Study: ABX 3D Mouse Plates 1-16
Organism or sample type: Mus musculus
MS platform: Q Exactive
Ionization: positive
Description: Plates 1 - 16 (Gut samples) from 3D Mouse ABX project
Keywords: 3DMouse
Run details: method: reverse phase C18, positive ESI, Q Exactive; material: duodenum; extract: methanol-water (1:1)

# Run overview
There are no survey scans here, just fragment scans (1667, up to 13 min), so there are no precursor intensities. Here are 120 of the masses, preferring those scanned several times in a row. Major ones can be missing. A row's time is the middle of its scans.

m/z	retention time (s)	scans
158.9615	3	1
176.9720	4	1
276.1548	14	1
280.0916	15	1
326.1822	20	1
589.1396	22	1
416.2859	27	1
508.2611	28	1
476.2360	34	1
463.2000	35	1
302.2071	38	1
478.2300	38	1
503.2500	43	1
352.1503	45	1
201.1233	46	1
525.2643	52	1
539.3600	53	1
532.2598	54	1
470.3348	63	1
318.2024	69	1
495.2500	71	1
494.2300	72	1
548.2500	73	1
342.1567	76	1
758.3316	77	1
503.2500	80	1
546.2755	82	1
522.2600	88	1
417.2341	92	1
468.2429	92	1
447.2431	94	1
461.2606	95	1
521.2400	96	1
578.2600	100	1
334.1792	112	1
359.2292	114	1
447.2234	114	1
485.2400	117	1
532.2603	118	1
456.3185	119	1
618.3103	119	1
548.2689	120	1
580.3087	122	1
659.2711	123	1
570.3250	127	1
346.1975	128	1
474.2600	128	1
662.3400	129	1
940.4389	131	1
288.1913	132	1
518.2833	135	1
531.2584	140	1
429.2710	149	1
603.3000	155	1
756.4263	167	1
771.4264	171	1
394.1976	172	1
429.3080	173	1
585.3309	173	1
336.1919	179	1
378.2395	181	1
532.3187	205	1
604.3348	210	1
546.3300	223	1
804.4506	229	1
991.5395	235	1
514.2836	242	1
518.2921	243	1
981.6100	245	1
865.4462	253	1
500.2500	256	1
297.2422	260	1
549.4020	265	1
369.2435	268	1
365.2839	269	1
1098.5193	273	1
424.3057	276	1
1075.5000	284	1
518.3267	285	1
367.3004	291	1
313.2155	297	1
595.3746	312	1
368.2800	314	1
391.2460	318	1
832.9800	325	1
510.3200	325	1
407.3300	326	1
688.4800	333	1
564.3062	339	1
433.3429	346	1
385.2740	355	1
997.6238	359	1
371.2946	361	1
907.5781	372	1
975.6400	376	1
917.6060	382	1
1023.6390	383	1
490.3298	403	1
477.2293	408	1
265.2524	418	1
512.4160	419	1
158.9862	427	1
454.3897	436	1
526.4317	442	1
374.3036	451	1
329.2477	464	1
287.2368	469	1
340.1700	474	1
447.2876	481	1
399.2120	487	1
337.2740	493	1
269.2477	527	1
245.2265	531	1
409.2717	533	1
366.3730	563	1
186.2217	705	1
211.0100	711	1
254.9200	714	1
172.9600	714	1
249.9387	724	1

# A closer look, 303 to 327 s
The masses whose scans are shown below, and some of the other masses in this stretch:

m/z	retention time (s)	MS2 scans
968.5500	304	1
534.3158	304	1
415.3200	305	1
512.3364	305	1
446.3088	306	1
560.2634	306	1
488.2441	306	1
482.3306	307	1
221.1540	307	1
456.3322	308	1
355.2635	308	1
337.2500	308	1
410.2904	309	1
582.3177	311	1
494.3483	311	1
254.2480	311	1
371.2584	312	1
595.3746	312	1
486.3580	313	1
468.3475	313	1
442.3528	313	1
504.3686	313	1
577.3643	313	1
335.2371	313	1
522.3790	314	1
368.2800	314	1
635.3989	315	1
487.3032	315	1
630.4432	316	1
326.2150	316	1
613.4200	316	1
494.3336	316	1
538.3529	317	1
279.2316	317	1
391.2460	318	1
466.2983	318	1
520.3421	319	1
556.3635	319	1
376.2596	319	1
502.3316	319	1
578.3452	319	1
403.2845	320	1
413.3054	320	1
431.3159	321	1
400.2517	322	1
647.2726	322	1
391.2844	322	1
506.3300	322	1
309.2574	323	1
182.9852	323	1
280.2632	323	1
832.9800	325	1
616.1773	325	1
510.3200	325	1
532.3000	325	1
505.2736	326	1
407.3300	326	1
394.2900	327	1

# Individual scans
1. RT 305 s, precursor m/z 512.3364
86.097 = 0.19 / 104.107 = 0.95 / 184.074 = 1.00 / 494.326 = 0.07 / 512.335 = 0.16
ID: Ion formula C24H51NO8P+; adduct and structure open. Estimated probability 1.00.
Peak assignments: 512.335 C24H51NO8P+ precursor | 494.326 C24H49NO7P+ | 184.074 C5H15NO4P+ | 104.107 C5H14NO+ | 86.097 C5H12N+

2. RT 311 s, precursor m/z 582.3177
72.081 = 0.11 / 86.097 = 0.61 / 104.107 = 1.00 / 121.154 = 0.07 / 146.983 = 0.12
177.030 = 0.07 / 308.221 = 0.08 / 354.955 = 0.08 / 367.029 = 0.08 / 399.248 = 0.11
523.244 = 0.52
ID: Ion formula C35H45NNaO5+; adduct and structure open. This ion alone may not settle the call. Estimated probability 0.92.
Peak assignments: 308.221 C16H31NNaO3+ | 104.107 C5H14NO+ | 86.097 C5H12N+ | 72.081 C4H10N+

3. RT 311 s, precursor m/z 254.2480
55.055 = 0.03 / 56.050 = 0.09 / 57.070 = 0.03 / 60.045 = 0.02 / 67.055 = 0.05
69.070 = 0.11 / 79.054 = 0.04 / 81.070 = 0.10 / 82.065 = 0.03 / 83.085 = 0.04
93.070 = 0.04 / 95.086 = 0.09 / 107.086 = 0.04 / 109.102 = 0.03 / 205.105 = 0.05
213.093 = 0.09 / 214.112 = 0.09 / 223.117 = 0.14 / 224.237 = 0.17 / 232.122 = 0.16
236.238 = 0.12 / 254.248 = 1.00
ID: Ion formula C16H32NO+; adduct and structure open. Estimated probability 0.99.
Peak assignments: 254.248 C16H32NO+ precursor | 236.238 C16H30N+ | 224.237 C15H30N+ | 109.102 C8H13+ | 107.086 C8H11+ | 95.086 C7H11+ | 93.070 C7H9+ | 83.085 C6H11+ | 82.065 C5H8N+ | 81.070 C6H9+ | 79.054 C6H7+ | 69.070 C5H9+ | 67.055 C5H7+ | 60.045 C2H6NO+ | 57.070 C4H9+ | 56.050 C3H6N+ | 55.055 C4H7+

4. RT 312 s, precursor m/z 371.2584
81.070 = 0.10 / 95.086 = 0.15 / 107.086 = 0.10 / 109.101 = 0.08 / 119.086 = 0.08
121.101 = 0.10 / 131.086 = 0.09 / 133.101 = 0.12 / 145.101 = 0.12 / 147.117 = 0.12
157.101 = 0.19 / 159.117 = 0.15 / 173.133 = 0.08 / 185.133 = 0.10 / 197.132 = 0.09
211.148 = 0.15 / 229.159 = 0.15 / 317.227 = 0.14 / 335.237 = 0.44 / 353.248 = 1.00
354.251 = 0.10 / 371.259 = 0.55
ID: Ion formula C24H35O3+; adduct and structure open. Estimated probability 1.00.
Peak assignments: 371.259 C24H35O3+ precursor | 353.248 C24H33O2+ | 335.237 C24H31O+ | 317.227 C24H29+ | 229.159 C16H21O+ | 211.148 C16H19+ | 197.132 C15H17+ | 185.133 C14H17+ | 173.133 C13H17+ | 159.117 C12H15+ | 157.101 C12H13+ | 147.117 C11H15+ | 145.101 C11H13+ | 133.101 C10H13+ | 131.086 C10H11+ | 121.101 C9H13+ | 119.086 C9H11+ | 109.101 C8H13+ | 107.086 C8H11+ | 95.086 C7H11+ | 81.070 C6H9+

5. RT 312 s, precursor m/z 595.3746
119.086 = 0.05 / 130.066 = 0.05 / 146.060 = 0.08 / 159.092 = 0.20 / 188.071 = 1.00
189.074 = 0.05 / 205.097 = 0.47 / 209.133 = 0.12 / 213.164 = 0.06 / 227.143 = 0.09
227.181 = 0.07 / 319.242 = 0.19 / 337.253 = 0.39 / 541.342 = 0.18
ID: Level 2: Trp-CA | C35H50N2O6 | [M+H]+ | CC(CCC(=O)NC(Cc1c[nH]c2ccccc12)C(=O)O)C1CCC2C3C(O)CC4CC(O)CCC4(C)C3CC(O)C12C.
Peak assignments: 541.342 C35H45N2O3+ | 337.253 C24H33O+ | 319.242 C24H31+ | 227.143 C16H19O+ | 213.164 C16H21+ | 209.133 C16H17+ | 205.097 C11H13N2O2+ (*NC(Cc1c[nH]c2ccccc12)C(=O)O) | 188.071 C11H10NO2+ (*C(Cc1c[nH]c2ccccc12)C(=O)O) | 159.092 C10H11N2+ tryptophan immonium | 146.060 C9H8NO+ | 130.066 C9H8N+ indolylmethyl (quinolinium) | 119.086 C9H11+

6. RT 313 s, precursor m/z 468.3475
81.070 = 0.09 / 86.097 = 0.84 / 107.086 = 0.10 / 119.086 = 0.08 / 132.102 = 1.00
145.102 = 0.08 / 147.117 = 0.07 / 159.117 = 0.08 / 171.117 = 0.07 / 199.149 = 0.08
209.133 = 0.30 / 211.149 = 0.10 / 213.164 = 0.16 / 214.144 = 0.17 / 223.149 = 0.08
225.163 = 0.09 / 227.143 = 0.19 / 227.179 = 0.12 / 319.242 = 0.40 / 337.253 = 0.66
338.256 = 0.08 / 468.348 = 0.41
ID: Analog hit: Ile-DCA | CCC(C)C(NC(=O)CCC(C)C1CCC2C3CCC4CC(O)CCC4(C)C3CC(O)C12C)C(=O)O | [M+H-2H2O]+ | delta -2.0157 | -H2. That gives C30H46NO3+. Treat the relationship as a lead only.
Peak assignments: 468.348 C30H46NO3+ precursor | 337.253 C24H33O+ | 319.242 C24H31+ | 227.179 C17H23+ | 227.143 C16H19O+ | 225.163 C17H21+ | 223.149 C17H19+ | 214.144 C11H20NO3+ | 213.164 C16H21+ | 211.149 C16H19+ | 209.133 C16H17+ | 199.149 C15H19+ | 171.117 C13H15+ | 159.117 C12H15+ | 147.117 C11H15+ | 145.102 C11H13+ | 132.102 C6H14NO2+ | 119.086 C9H11+ | 107.086 C8H11+ | 86.097 C5H12N+ | 81.070 C6H9+

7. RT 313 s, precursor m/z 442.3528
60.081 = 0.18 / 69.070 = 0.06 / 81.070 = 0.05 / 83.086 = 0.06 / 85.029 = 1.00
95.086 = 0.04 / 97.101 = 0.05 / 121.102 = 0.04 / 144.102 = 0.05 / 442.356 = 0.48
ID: CAR 18:1;O, C25H47NO5, [M+H]+; acylcarnitine by its class-specific fragments.
Peak assignments: 442.356 C25H48NO5+ precursor | 144.102 C7H14NO2+ | 121.102 C9H13+ | 97.101 C7H13+ | 95.086 C7H11+ | 85.029 C4H5O2+ | 83.086 C6H11+ | 81.070 C6H9+ | 69.070 C5H9+ | 60.081 C3H10N+

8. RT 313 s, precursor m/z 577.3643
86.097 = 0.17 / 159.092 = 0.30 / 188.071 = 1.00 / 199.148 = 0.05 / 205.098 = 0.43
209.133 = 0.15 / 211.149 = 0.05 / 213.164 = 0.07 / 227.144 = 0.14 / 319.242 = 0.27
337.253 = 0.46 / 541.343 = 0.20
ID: Comes out with scan 5, and together they fit one molecule, C35H50N2O6, as [M+H]+ there and [M+H-H2O]+ here. That would make the ion C35H49N2O5+.
Peak assignments: 541.343 C35H45N2O3+ | 337.253 C24H33O+ | 319.242 C24H31+ | 227.144 C16H19O+ | 213.164 C16H21+ | 211.149 C16H19+ | 209.133 C16H17+ | 205.098 C11H13N2O2+ | 199.148 C15H19+ | 188.071 C11H10NO2+ | 159.092 C10H11N2+ | 86.097 C5H12N+

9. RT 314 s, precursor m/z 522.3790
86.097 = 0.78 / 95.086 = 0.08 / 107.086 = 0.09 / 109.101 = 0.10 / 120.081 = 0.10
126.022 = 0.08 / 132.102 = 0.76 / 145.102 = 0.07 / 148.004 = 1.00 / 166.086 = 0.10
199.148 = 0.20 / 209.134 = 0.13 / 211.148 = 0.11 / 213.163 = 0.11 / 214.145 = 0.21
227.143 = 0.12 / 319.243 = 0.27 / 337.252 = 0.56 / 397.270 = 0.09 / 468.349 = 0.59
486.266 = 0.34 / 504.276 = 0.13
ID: Leucocholic acid, CC(C)CC(NC(=O)CCC(C)C1CCC2C3C(O)CC4CC(O)CCC4(C)C3CC(O)C12C)C(=O)O or a close isomer (C30H51NO6, [M+H]+). Estimated probability 0.91. Class: Steroids and steroid derivatives.
Peak assignments: 468.349 C30H46NO3+ | 227.143 C16H19O+ | 213.163 C16H21+ | 211.148 C16H19+ | 199.148 C15H19+ | 166.086 C9H12NO2+ | 145.102 C11H13+ | 132.102 C6H14NO2+ | 120.081 C8H10N+ | 109.101 C8H13+ | 107.086 C8H11+ | 95.086 C7H11+ | 86.097 C5H12N+
Chance of each structure for C30H51NO6 [M+H]+: 8% Leucocholic acid, CC(C)CC(NC(=O)CCC(C)C1CCC2C3C(O)CC4CC(O)CCC4(C)C3CC(O)C12C)C(=O)O | 6% Ile-CA, CCC(C)C(NC(=O)CCC(C)C1CCC2C3C(O)CC4CC(O)CCC4(C)C3CC(O)C12C)C(=O)O | 6% CC(CCC(=O)NCCCCCC(=O)O)C1CCC2C3C(O)CC4CC(O)CCC4(C)C3CC(O)C12C | 3% CCC(C)C(NC(=O)CCC(C)C1CCC2C3CC(O)C4CC(O)CCC4(C)C3CC(O)C12C)C(=O)O | 3% COC(=O)C(NC(=O)CCC(C)C1CCC2C3C(O)CC4CC(O)CCC4(C)C3CC(O)C12C)C(C)C | 74% other

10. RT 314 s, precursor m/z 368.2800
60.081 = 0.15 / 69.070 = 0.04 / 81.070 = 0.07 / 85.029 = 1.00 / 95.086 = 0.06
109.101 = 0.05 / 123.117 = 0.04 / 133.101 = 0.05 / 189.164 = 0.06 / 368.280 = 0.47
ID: Lipid: CAR 14:2 (C21H37NO4, [M+H]+).
Peak assignments: 368.280 C21H38NO4+ precursor | 189.164 C14H21+ | 133.101 C10H13+ | 123.117 C9H15+ | 109.101 C8H13+ | 95.086 C7H11+ | 85.029 C4H5O2+ | 81.070 C6H9+ | 69.070 C5H9+ | 60.081 C3H10N+

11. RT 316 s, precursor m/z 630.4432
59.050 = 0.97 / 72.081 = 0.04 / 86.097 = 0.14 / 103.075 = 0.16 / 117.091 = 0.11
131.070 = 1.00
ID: Likely formula C30H60O12 ([M+NH4]+, ion C30H64NO12+). Estimated probability 0.94.
Peak assignments: 131.070 C6H11O3+ | 117.091 C6H13O2+ | 103.075 C5H11O2+ | 59.050 C3H7O+
Chance of each structure for C30H60O12 [M+NH4]+: 11% CC(O)COC(C)COC(C)COC(C)COC(C)COC(C)COC(C)COC(C)COC(C)COC(C)C(=O)O (in silico) | 4% CC(O)COC(C)COC(C)COC(C)COC(C)COC(C)COC(C)COC(C)COC(C)COCCC(=O)O | 85% other

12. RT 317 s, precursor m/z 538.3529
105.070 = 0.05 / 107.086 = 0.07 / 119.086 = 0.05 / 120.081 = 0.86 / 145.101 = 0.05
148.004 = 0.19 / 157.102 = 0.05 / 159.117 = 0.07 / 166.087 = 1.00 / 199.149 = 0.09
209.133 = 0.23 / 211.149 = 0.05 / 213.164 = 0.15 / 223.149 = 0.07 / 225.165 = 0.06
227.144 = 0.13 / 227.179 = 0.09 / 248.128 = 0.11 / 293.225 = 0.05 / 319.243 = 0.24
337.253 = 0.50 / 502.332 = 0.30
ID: Ion formula C33H48NO5+; adduct and structure open. Estimated probability 1.00.
Peak assignments: 502.332 C33H44NO3+ | 337.253 C24H33O+ | 319.243 C24H31+ | 248.128 C14H18NO3+ | 227.179 C17H23+ | 227.144 C16H19O+ | 225.165 C17H21+ | 223.149 C17H19+ | 213.164 C16H21+ | 211.149 C16H19+ | 209.133 C16H17+ | 199.149 C15H19+ | 166.087 C9H12NO2+ | 159.117 C12H15+ | 157.102 C12H13+ | 145.101 C11H13+ | 120.081 C8H10N+ | 119.086 C9H11+ | 107.086 C8H11+ | 105.070 C8H9+

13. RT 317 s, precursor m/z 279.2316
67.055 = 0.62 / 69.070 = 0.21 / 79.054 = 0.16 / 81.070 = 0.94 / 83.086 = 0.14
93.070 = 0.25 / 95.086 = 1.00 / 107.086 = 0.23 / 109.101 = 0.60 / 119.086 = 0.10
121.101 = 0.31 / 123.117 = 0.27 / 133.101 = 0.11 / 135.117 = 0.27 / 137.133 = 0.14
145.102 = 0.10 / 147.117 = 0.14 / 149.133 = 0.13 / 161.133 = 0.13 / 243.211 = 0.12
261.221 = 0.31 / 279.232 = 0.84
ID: Ion formula C18H31O2+; adduct and structure open. Estimated probability 1.00.
Peak assignments: 279.232 C18H31O2+ precursor | 261.221 C18H29O+ | 243.211 C18H27+ | 161.133 C12H17+ | 149.133 C11H17+ | 147.117 C11H15+ | 145.102 C11H13+ | 137.133 C10H17+ | 135.117 C10H15+ | 133.101 C10H13+ | 123.117 C9H15+ | 121.101 C9H13+ | 119.086 C9H11+ | 109.101 C8H13+ | 107.086 C8H11+ | 95.086 C7H11+ | 93.070 C7H9+ | 83.086 C6H11+ | 81.070 C6H9+ | 79.054 C6H7+ | 69.070 C5H9+ | 67.055 C5H7+

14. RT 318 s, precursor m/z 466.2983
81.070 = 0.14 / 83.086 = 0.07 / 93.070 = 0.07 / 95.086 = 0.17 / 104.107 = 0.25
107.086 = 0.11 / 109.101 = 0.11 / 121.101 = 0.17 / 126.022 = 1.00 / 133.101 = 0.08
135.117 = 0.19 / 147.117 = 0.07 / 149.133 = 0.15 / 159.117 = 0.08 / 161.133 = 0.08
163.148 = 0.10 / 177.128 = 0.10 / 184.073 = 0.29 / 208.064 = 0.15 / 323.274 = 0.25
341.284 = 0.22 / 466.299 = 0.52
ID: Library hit: Taurolithocholic acid; C26H45NO5S; [M+H-H2O]+; CC(CCC(=O)NCCS(=O)(=O)O)C1CCC2C3CCC4CC(O)CCC4(C)C3CCC12C.
Peak assignments: 466.299 C26H44NO4S+ precursor | 341.284 C24H37O+ | 323.274 C24H35+ | 208.064 C7H14NO4S+ (*C(C)CCC(=O)NCCS(=O)(=O)O) | 177.128 C12H17O+ | 163.148 C12H19+ | 161.133 C12H17+ | 159.117 C12H15+ | 149.133 C11H17+ | 147.117 C11H15+ | 135.117 C10H15+ | 133.101 C10H13+ | 126.022 C2H8NO3S+ | 121.101 C9H13+ | 109.101 C8H13+ | 107.086 C8H11+ | 95.086 C7H11+ | 93.070 C7H9+ | 83.086 C6H11+ | 81.070 C6H9+

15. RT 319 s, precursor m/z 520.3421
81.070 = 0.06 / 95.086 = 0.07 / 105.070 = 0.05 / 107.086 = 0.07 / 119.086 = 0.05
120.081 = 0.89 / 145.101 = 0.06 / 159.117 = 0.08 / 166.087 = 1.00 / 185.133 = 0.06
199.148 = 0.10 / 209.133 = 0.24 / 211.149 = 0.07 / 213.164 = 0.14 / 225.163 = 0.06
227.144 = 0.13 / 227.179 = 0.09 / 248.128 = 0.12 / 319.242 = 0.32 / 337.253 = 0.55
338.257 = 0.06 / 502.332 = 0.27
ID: Ion formula C33H46NO4+; adduct and structure open. Estimated probability 1.00. Class: Steroids and steroid derivatives.
Peak assignments: 502.332 C33H44NO3+ | 337.253 C24H33O+ | 319.242 C24H31+ | 248.128 C14H18NO3+ | 227.179 C17H23+ | 227.144 C16H19O+ | 225.163 C17H21+ | 213.164 C16H21+ | 211.149 C16H19+ | 209.133 C16H17+ | 199.148 C15H19+ | 185.133 C14H17+ | 166.087 C9H12NO2+ | 159.117 C12H15+ | 145.101 C11H13+ | 120.081 C8H10N+ | 119.086 C9H11+ | 107.086 C8H11+ | 105.070 C8H9+ | 95.086 C7H11+ | 81.070 C6H9+

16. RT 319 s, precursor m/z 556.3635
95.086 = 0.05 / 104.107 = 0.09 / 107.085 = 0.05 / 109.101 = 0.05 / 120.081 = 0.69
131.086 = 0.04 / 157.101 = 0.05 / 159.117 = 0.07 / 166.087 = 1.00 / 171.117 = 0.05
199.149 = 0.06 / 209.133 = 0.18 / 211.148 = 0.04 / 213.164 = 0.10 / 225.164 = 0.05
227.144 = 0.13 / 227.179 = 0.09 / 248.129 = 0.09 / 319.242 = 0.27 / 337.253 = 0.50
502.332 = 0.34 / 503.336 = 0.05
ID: Putatively Phe-CA (C33H49NO6, [M+H]+): CC(CCC(=O)NC(Cc1ccccc1)C(=O)O)C1CCC2C3C(O)CC4CC(O)CCC4(C)C3CC(O)C12C.
Peak assignments: 502.332 C33H44NO3+ | 337.253 C24H33O+ | 319.242 C24H31+ | 248.129 C14H18NO3+ (*C(C)CCC(=O)NC(Cc1ccccc1)C(=O)O) | 227.179 C17H23+ | 227.144 C16H19O+ | 225.164 C17H21+ | 213.164 C16H21+ | 211.148 C16H19+ | 209.133 C16H17+ | 199.149 C15H19+ | 171.117 C13H15+ | 166.087 C9H12NO2+ (*NC(Cc1ccccc1)C(=O)O) | 159.117 C12H15+ | 157.101 C12H13+ | 131.086 C10H11+ | 120.081 C8H10N+ phenylalanine immonium | 109.101 C8H13+ | 107.085 C8H11+ | 95.086 C7H11+

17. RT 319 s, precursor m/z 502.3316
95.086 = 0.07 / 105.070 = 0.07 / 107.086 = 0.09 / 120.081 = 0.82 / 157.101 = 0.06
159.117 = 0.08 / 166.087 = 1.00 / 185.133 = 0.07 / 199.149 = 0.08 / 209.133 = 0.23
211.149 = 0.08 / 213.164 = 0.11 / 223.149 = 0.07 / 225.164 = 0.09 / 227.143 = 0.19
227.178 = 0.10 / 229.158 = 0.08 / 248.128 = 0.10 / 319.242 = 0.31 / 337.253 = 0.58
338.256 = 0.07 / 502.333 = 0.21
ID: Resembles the [M+H-2H2O]+ spectrum of Phenylalanine conjugated chenodeoxycholic acid (CC(CCC(=O)NC(Cc1ccccc1)C(=O)O)C1CCC2C3C(O)CC4CC(O)CCC4(C)C3CCC12C, m/z 504.3472); the precursor differs by -H2. That gives C33H44NO3+. Treat the relationship as a lead only.
Peak assignments: 502.333 C33H44NO3+ precursor | 337.253 C24H33O+ | 319.242 C24H31+ | 248.128 C14H18NO3+ | 229.158 C16H21O+ | 227.143 C16H19O+ | 225.164 C17H21+ | 223.149 C17H19+ | 213.164 C16H21+ | 211.149 C16H19+ | 209.133 C16H17+ | 199.149 C15H19+ | 185.133 C14H17+ | 166.087 C9H12NO2+ | 159.117 C12H15+ | 157.101 C12H13+ | 120.081 C8H10N+ | 107.086 C8H11+ | 105.070 C8H9+ | 95.086 C7H11+

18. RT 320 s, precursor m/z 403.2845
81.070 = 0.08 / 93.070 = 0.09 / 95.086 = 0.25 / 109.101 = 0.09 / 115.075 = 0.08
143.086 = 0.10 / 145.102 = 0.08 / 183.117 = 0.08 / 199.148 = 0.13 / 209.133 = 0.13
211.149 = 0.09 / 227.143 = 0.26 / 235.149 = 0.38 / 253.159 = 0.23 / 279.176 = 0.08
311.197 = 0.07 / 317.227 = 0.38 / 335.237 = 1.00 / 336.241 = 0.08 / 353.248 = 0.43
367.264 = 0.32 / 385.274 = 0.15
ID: Ion formula C25H39O4+; adduct and structure open. Estimated probability 0.99.
Peak assignments: 385.274 C25H37O3+ | 367.264 C25H35O2+ | 353.248 C24H33O2+ | 335.237 C24H31O+ | 317.227 C24H29+ | 227.143 C16H19O+ | 211.149 C16H19+ | 209.133 C16H17+ | 199.148 C15H19+ | 183.117 C14H15+ | 145.102 C11H13+ | 143.086 C11H11+ | 115.075 C6H11O2+ | 109.101 C8H13+ | 95.086 C7H11+ | 93.070 C7H9+ | 81.070 C6H9+

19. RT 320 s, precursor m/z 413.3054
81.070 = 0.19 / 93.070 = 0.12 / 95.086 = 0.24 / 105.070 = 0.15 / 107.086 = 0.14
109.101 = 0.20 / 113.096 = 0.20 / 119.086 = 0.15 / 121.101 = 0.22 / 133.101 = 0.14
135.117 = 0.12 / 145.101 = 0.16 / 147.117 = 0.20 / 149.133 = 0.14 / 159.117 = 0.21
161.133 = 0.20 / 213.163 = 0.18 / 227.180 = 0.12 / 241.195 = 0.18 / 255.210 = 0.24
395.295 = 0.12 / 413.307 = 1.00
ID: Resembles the [M+H-H2O]+ spectrum of Maslinic acid (CC1(C)CCC2(C(=O)O)CCC3(C)C(=CCC4C5(C)CC(O)C(O)C(C)(C)C5CCC43C)C2C1, m/z 455.3520); the precursor differs by -C3H6. That gives C27H41O3+. The link is tentative.
Peak assignments: 413.307 C27H41O3+ precursor | 395.295 C27H39O2+ | 255.210 C19H27+ | 241.195 C18H25+ | 227.180 C17H23+ | 213.163 C16H21+ | 161.133 C12H17+ | 159.117 C12H15+ | 149.133 C11H17+ | 147.117 C11H15+ | 145.101 C11H13+ | 135.117 C10H15+ | 133.101 C10H13+ | 121.101 C9H13+ | 119.086 C9H11+ | 109.101 C8H13+ | 107.086 C8H11+ | 105.070 C8H9+ | 95.086 C7H11+ | 93.070 C7H9+ | 81.070 C6H9+

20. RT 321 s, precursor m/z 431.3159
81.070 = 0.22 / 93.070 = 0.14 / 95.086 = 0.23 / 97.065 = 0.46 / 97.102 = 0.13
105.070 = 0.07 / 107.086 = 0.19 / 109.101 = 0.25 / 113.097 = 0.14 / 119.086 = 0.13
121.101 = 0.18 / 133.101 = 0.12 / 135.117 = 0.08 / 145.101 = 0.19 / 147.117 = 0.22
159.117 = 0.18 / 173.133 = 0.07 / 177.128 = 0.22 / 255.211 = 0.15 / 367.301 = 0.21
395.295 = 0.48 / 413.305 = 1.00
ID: Ion formula C27H43O4+; adduct and structure open. Estimated probability 1.00. Class: Steroids and steroid derivatives.
Peak assignments: 413.305 C27H41O3+ | 395.295 C27H39O2+ | 367.301 C26H39O+ | 255.211 C19H27+ | 177.128 C12H17O+ | 173.133 C13H17+ | 159.117 C12H15+ | 147.117 C11H15+ | 145.101 C11H13+ | 135.117 C10H15+ | 133.101 C10H13+ | 121.101 C9H13+ | 119.086 C9H11+ | 113.097 C7H13O+ | 109.101 C8H13+ | 107.086 C8H11+ | 105.070 C8H9+ | 97.102 C7H13+ | 97.065 C6H9O+ | 95.086 C7H11+ | 93.070 C7H9+ | 81.070 C6H9+

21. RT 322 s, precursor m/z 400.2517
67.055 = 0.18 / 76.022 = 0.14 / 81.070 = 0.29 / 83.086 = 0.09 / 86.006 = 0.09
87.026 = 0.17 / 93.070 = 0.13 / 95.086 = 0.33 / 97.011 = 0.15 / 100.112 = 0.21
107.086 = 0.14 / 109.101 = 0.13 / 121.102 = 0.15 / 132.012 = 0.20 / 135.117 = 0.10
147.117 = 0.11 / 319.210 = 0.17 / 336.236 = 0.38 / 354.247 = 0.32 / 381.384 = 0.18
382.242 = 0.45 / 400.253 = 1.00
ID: Ion formula C21H38NO4S+; adduct and structure open. Estimated probability 0.98.
Peak assignments: 400.253 C21H38NO4S+ precursor | 382.242 C21H36NO3S+ | 354.247 C20H36NO2S+ | 336.236 C20H34NOS+ | 319.210 C20H31OS+ | 147.117 C11H15+ | 135.117 C10H15+ | 132.012 C4H6NO2S+ | 121.102 C9H13+ | 109.101 C8H13+ | 107.086 C8H11+ | 100.112 C6H14N+ | 97.011 C5H5S+ | 95.086 C7H11+ | 93.070 C7H9+ | 87.026 C4H7S+ | 86.006 C3H4NS+ | 83.086 C6H11+ | 81.070 C6H9+ | 76.022 C2H6NS+ | 67.055 C5H7+

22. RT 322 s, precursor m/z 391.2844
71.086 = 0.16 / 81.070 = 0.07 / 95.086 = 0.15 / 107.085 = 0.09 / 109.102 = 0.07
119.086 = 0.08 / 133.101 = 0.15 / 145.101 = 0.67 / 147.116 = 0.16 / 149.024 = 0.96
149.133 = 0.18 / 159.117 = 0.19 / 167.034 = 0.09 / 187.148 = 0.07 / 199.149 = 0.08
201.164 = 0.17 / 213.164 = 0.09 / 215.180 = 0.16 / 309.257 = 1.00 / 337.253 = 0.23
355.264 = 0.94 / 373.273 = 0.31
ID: Tentative: 12-Ketolithocholic acid (C24H38O4, [M+H]+), CC(CCC(=O)O)C1CCC2C3CCC4CC(O)CCC4(C)C3CC(=O)C12C, or a close isomer.
Peak assignments: 373.273 C24H37O3+ | 355.264 C24H35O2+ | 337.253 C24H33O+ | 309.257 C23H33+ | 215.180 C16H23+ | 213.164 C16H21+ | 201.164 C15H21+ | 199.149 C15H19+ | 167.034 C8H7O4+ | 159.117 C12H15+ | 149.133 C11H17+ | 149.024 C8H5O3+ | 147.116 C11H15+ | 145.101 C11H13+ | 133.101 C10H13+ | 119.086 C9H11+ | 109.102 C8H13+ | 107.085 C8H11+ | 95.086 C7H11+ | 81.070 C6H9+

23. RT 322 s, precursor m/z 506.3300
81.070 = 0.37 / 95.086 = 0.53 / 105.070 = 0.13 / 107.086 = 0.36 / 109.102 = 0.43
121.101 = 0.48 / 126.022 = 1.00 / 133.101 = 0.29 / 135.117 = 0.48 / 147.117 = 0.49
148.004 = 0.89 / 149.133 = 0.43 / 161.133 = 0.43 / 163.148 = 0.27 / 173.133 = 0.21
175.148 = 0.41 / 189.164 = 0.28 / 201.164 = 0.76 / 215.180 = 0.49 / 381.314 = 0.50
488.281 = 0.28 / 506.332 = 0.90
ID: Level 3: related to the [M+H-2H2O]+ ion of Taurochenodeoxycholic acid, CC(CCC(=O)NCCS(=O)(=O)O)C1CCC2C3C(O)CC4CC(O)CCC4(C)C3CCC12C, with +C3H6 (+42.0470 Da). Ion formula C29H48NO4S+. The link is tentative.
Peak assignments: 506.332 C29H48NO4S+ precursor | 215.180 C16H23+ | 201.164 C15H21+ | 189.164 C14H21+ | 175.148 C13H19+ | 173.133 C13H17+ | 163.148 C12H19+ | 161.133 C12H17+ | 149.133 C11H17+ | 147.117 C11H15+ | 135.117 C10H15+ | 133.101 C10H13+ | 126.022 C2H8NO3S+ | 121.101 C9H13+ | 109.102 C8H13+ | 107.086 C8H11+ | 105.070 C8H9+ | 95.086 C7H11+ | 81.070 C6H9+

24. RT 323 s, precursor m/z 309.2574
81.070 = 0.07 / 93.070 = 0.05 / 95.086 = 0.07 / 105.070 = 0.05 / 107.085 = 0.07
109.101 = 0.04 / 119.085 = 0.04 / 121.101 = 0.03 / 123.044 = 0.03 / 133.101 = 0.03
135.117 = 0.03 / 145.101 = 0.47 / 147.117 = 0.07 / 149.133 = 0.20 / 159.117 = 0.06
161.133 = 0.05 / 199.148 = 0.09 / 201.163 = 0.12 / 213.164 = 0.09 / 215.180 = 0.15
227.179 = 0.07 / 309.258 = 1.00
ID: Ion formula C23H33+; adduct and structure open. Possibly formed in the source. Estimated probability 0.97.
Peak assignments: 309.258 C23H33+ precursor | 227.179 C17H23+ | 215.180 C16H23+ | 213.164 C16H21+ | 201.163 C15H21+ | 199.148 C15H19+ | 161.133 C12H17+ | 159.117 C12H15+ | 149.133 C11H17+ | 147.117 C11H15+ | 145.101 C11H13+ | 135.117 C10H15+ | 133.101 C10H13+ | 121.101 C9H13+ | 119.085 C9H11+ | 109.101 C8H13+ | 107.085 C8H11+ | 105.070 C8H9+ | 95.086 C7H11+ | 93.070 C7H9+ | 81.070 C6H9+

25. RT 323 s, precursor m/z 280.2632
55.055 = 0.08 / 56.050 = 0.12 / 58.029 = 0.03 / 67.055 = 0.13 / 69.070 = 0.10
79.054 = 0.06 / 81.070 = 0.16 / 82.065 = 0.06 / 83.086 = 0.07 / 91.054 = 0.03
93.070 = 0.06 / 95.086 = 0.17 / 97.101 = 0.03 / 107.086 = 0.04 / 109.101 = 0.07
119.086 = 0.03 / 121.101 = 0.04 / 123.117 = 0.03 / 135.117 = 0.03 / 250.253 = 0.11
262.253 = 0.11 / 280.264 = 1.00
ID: Ion formula C18H34NO+; adduct and structure open. Estimated probability 0.99.
Peak assignments: 280.264 C18H34NO+ precursor | 262.253 C18H32N+ | 250.253 C17H32N+ | 135.117 C10H15+ | 123.117 C9H15+ | 121.101 C9H13+ | 119.086 C9H11+ | 109.101 C8H13+ | 107.086 C8H11+ | 97.101 C7H13+ | 95.086 C7H11+ | 93.070 C7H9+ | 91.054 C7H7+ | 83.086 C6H11+ | 82.065 C5H8N+ | 81.070 C6H9+ | 79.054 C6H7+ | 69.070 C5H9+ | 67.055 C5H7+ | 58.029 C2H4NO+ | 56.050 C3H6N+ | 55.055 C4H7+

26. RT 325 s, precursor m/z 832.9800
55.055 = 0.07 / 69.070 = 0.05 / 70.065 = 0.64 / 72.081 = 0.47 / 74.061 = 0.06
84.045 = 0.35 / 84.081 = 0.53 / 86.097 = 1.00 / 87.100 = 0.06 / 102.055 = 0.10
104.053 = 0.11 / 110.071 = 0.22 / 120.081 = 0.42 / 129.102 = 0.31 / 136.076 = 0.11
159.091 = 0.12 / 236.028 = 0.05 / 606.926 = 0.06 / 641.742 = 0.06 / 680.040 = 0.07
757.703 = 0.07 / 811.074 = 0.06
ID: By mass alone: 159.091 C10H11N2+, 120.081 C8H10N+, 110.071 C5H8N3+, 102.055 C4H8NO2+, 86.097 C5H12N+, 84.081 C5H10N+, 84.045 C4H6NO+, 74.061 C3H8NO+, 72.081 C4H10N+, 70.065 C4H8N+, 69.070 C5H9+, 55.055 C4H7+. Often a marker: 120.081 (phenylalanine immonium), 110.071 (histidine immonium), 86.097 (leucine or isoleucine immonium); isomers are possible. Formula: undetermined. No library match.

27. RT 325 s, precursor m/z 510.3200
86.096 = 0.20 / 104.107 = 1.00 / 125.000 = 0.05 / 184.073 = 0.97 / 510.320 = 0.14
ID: A weak lead: LPC 16:1;O, C24H48NO8P, [M+H]+. Estimated probability 0.95.
Peak assignments: 510.320 C24H49NO8P+ precursor | 184.073 C5H15NO4P+ | 125.000 C2H6O4P+ | 104.107 C5H14NO+ | 86.096 C5H12N+

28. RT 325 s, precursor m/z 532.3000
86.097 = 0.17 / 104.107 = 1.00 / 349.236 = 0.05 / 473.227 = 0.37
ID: Comes out with scan 27, and the two masses fit one molecule, C24H48NO8P, as [M+H]+ there and [M+Na]+ here. So this ion is probably C24H48NNaO8P+.
Peak assignments: 473.227 C21H39NaO8P+ | 349.236 C19H34NaO4+ | 104.107 C5H14NO+ | 86.097 C5H12N+

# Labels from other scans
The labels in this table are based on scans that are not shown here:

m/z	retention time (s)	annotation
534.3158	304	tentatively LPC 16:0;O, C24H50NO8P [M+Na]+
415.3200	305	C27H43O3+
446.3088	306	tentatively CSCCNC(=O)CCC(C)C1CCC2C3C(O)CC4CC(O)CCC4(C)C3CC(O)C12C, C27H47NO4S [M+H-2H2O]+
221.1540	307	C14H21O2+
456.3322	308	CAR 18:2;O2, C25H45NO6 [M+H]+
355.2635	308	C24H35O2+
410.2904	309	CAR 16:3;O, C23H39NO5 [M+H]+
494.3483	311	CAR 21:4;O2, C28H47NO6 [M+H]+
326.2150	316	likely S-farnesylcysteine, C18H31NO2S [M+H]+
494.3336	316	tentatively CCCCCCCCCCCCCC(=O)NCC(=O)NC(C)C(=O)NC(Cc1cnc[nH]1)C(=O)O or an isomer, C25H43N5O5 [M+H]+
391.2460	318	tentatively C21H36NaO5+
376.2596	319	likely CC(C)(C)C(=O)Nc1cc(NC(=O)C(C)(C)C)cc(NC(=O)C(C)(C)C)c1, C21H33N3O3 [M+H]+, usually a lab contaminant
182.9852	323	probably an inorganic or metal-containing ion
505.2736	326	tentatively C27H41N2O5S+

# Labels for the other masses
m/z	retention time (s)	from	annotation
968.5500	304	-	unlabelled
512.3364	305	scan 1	C24H51NO8P+
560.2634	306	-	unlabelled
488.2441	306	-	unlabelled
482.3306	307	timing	probably [M+H]+ of the molecule that gives 446.3088 (C27H47NO4S)
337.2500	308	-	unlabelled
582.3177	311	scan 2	probably C35H45NNaO5+
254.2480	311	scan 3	C16H32NO+
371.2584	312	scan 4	C24H35O3+
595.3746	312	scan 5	putatively Trp-CA, C35H50N2O6 [M+H]+
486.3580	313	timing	probably [M+H-2H2O]+ of the molecule that gives 522.3790 (Leucocholic acid or an isomer)
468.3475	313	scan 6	C30H46NO3+
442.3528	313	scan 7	CAR 18:1;O, C25H47NO5 [M+H]+
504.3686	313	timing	probably [M+H-H2O]+ of the molecule that gives 522.3790 (Leucocholic acid or an isomer)
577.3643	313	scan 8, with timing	probably [M+H-H2O]+ of the molecule that gives 595.3746 (putatively Trp-CA)
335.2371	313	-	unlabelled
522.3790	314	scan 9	Leucocholic acid or an isomer, C30H51NO6 [M+H]+
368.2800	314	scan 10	CAR 14:2, C21H37NO4 [M+H]+
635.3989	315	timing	probably [M+Na]+ of the molecule that gives 630.4432 (C30H60O12)
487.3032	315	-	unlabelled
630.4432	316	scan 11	probably C30H60O12 [M+NH4]+
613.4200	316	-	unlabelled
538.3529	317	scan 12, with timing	probably [M+H-H2O]+ of the molecule that gives 556.3635 (putatively Phe-CA)
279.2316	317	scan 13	C18H31O2+
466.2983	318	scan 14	putatively Taurolithocholic acid, C26H45NO5S [M+H-H2O]+
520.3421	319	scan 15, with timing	probably [M+H-2H2O]+ of the molecule that gives 556.3635 (putatively Phe-CA)
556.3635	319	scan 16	putatively Phe-CA, C33H49NO6 [M+H]+
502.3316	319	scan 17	C33H44NO3+
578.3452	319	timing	probably [M+Na]+ of the molecule that gives 556.3635 (putatively Phe-CA)
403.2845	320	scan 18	C25H39O4+
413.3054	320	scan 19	C27H41O3+
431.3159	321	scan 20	C27H43O4+
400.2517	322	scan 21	C21H38NO4S+
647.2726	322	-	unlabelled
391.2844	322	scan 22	tentatively 12-Ketolithocholic acid or an isomer, C24H38O4 [M+H]+
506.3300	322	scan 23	C29H48NO4S+
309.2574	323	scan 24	probably C23H33+
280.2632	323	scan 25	C18H34NO+
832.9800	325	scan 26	unlabelled
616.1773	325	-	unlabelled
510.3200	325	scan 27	tentatively LPC 16:1;O, C24H48NO8P [M+H]+
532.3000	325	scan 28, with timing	probably [M+Na]+ of the molecule that gives 510.3200 (tentatively LPC 16:1;O)
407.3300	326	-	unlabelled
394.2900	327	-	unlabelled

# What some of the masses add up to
- At 306 s, 2 masses probably come from one molecule, tentatively CSCCNC(=O)CCC(C)C1CCC2C3C(O)CC4CC(O)CCC4(C)C3CC(O)C12C (C27H47NO4S): 446.3088 [M+H-2H2O]+ and 482.3306 [M+H]+.
- At 312 s, 2 masses probably come from one molecule, putatively Trp-CA (C35H50N2O6): 595.3746 [M+H]+ and 577.3643 [M+H-H2O]+.
- At 314 s, 3 masses probably come from one molecule, Leucocholic acid or an isomer (C30H51NO6): 522.3790 [M+H]+, 504.3686 [M+H-H2O]+ and 486.3580 [M+H-2H2O]+.
- At 316 s, 2 masses probably come from one molecule, C30H60O12: 630.4432 [M+NH4]+ and 635.3989 [M+Na]+.
- At 319 s, 4 masses probably come from one molecule, putatively Phe-CA (C33H49NO6): 556.3635 [M+H]+, 578.3452 [M+Na]+, 538.3529 [M+H-H2O]+ and 520.3421 [M+H-2H2O]+.
- At 325 s, 2 masses probably come from one molecule, tentatively LPC 16:1;O (C24H48NO8P): 510.3200 [M+H]+ and 532.3000 [M+Na]+.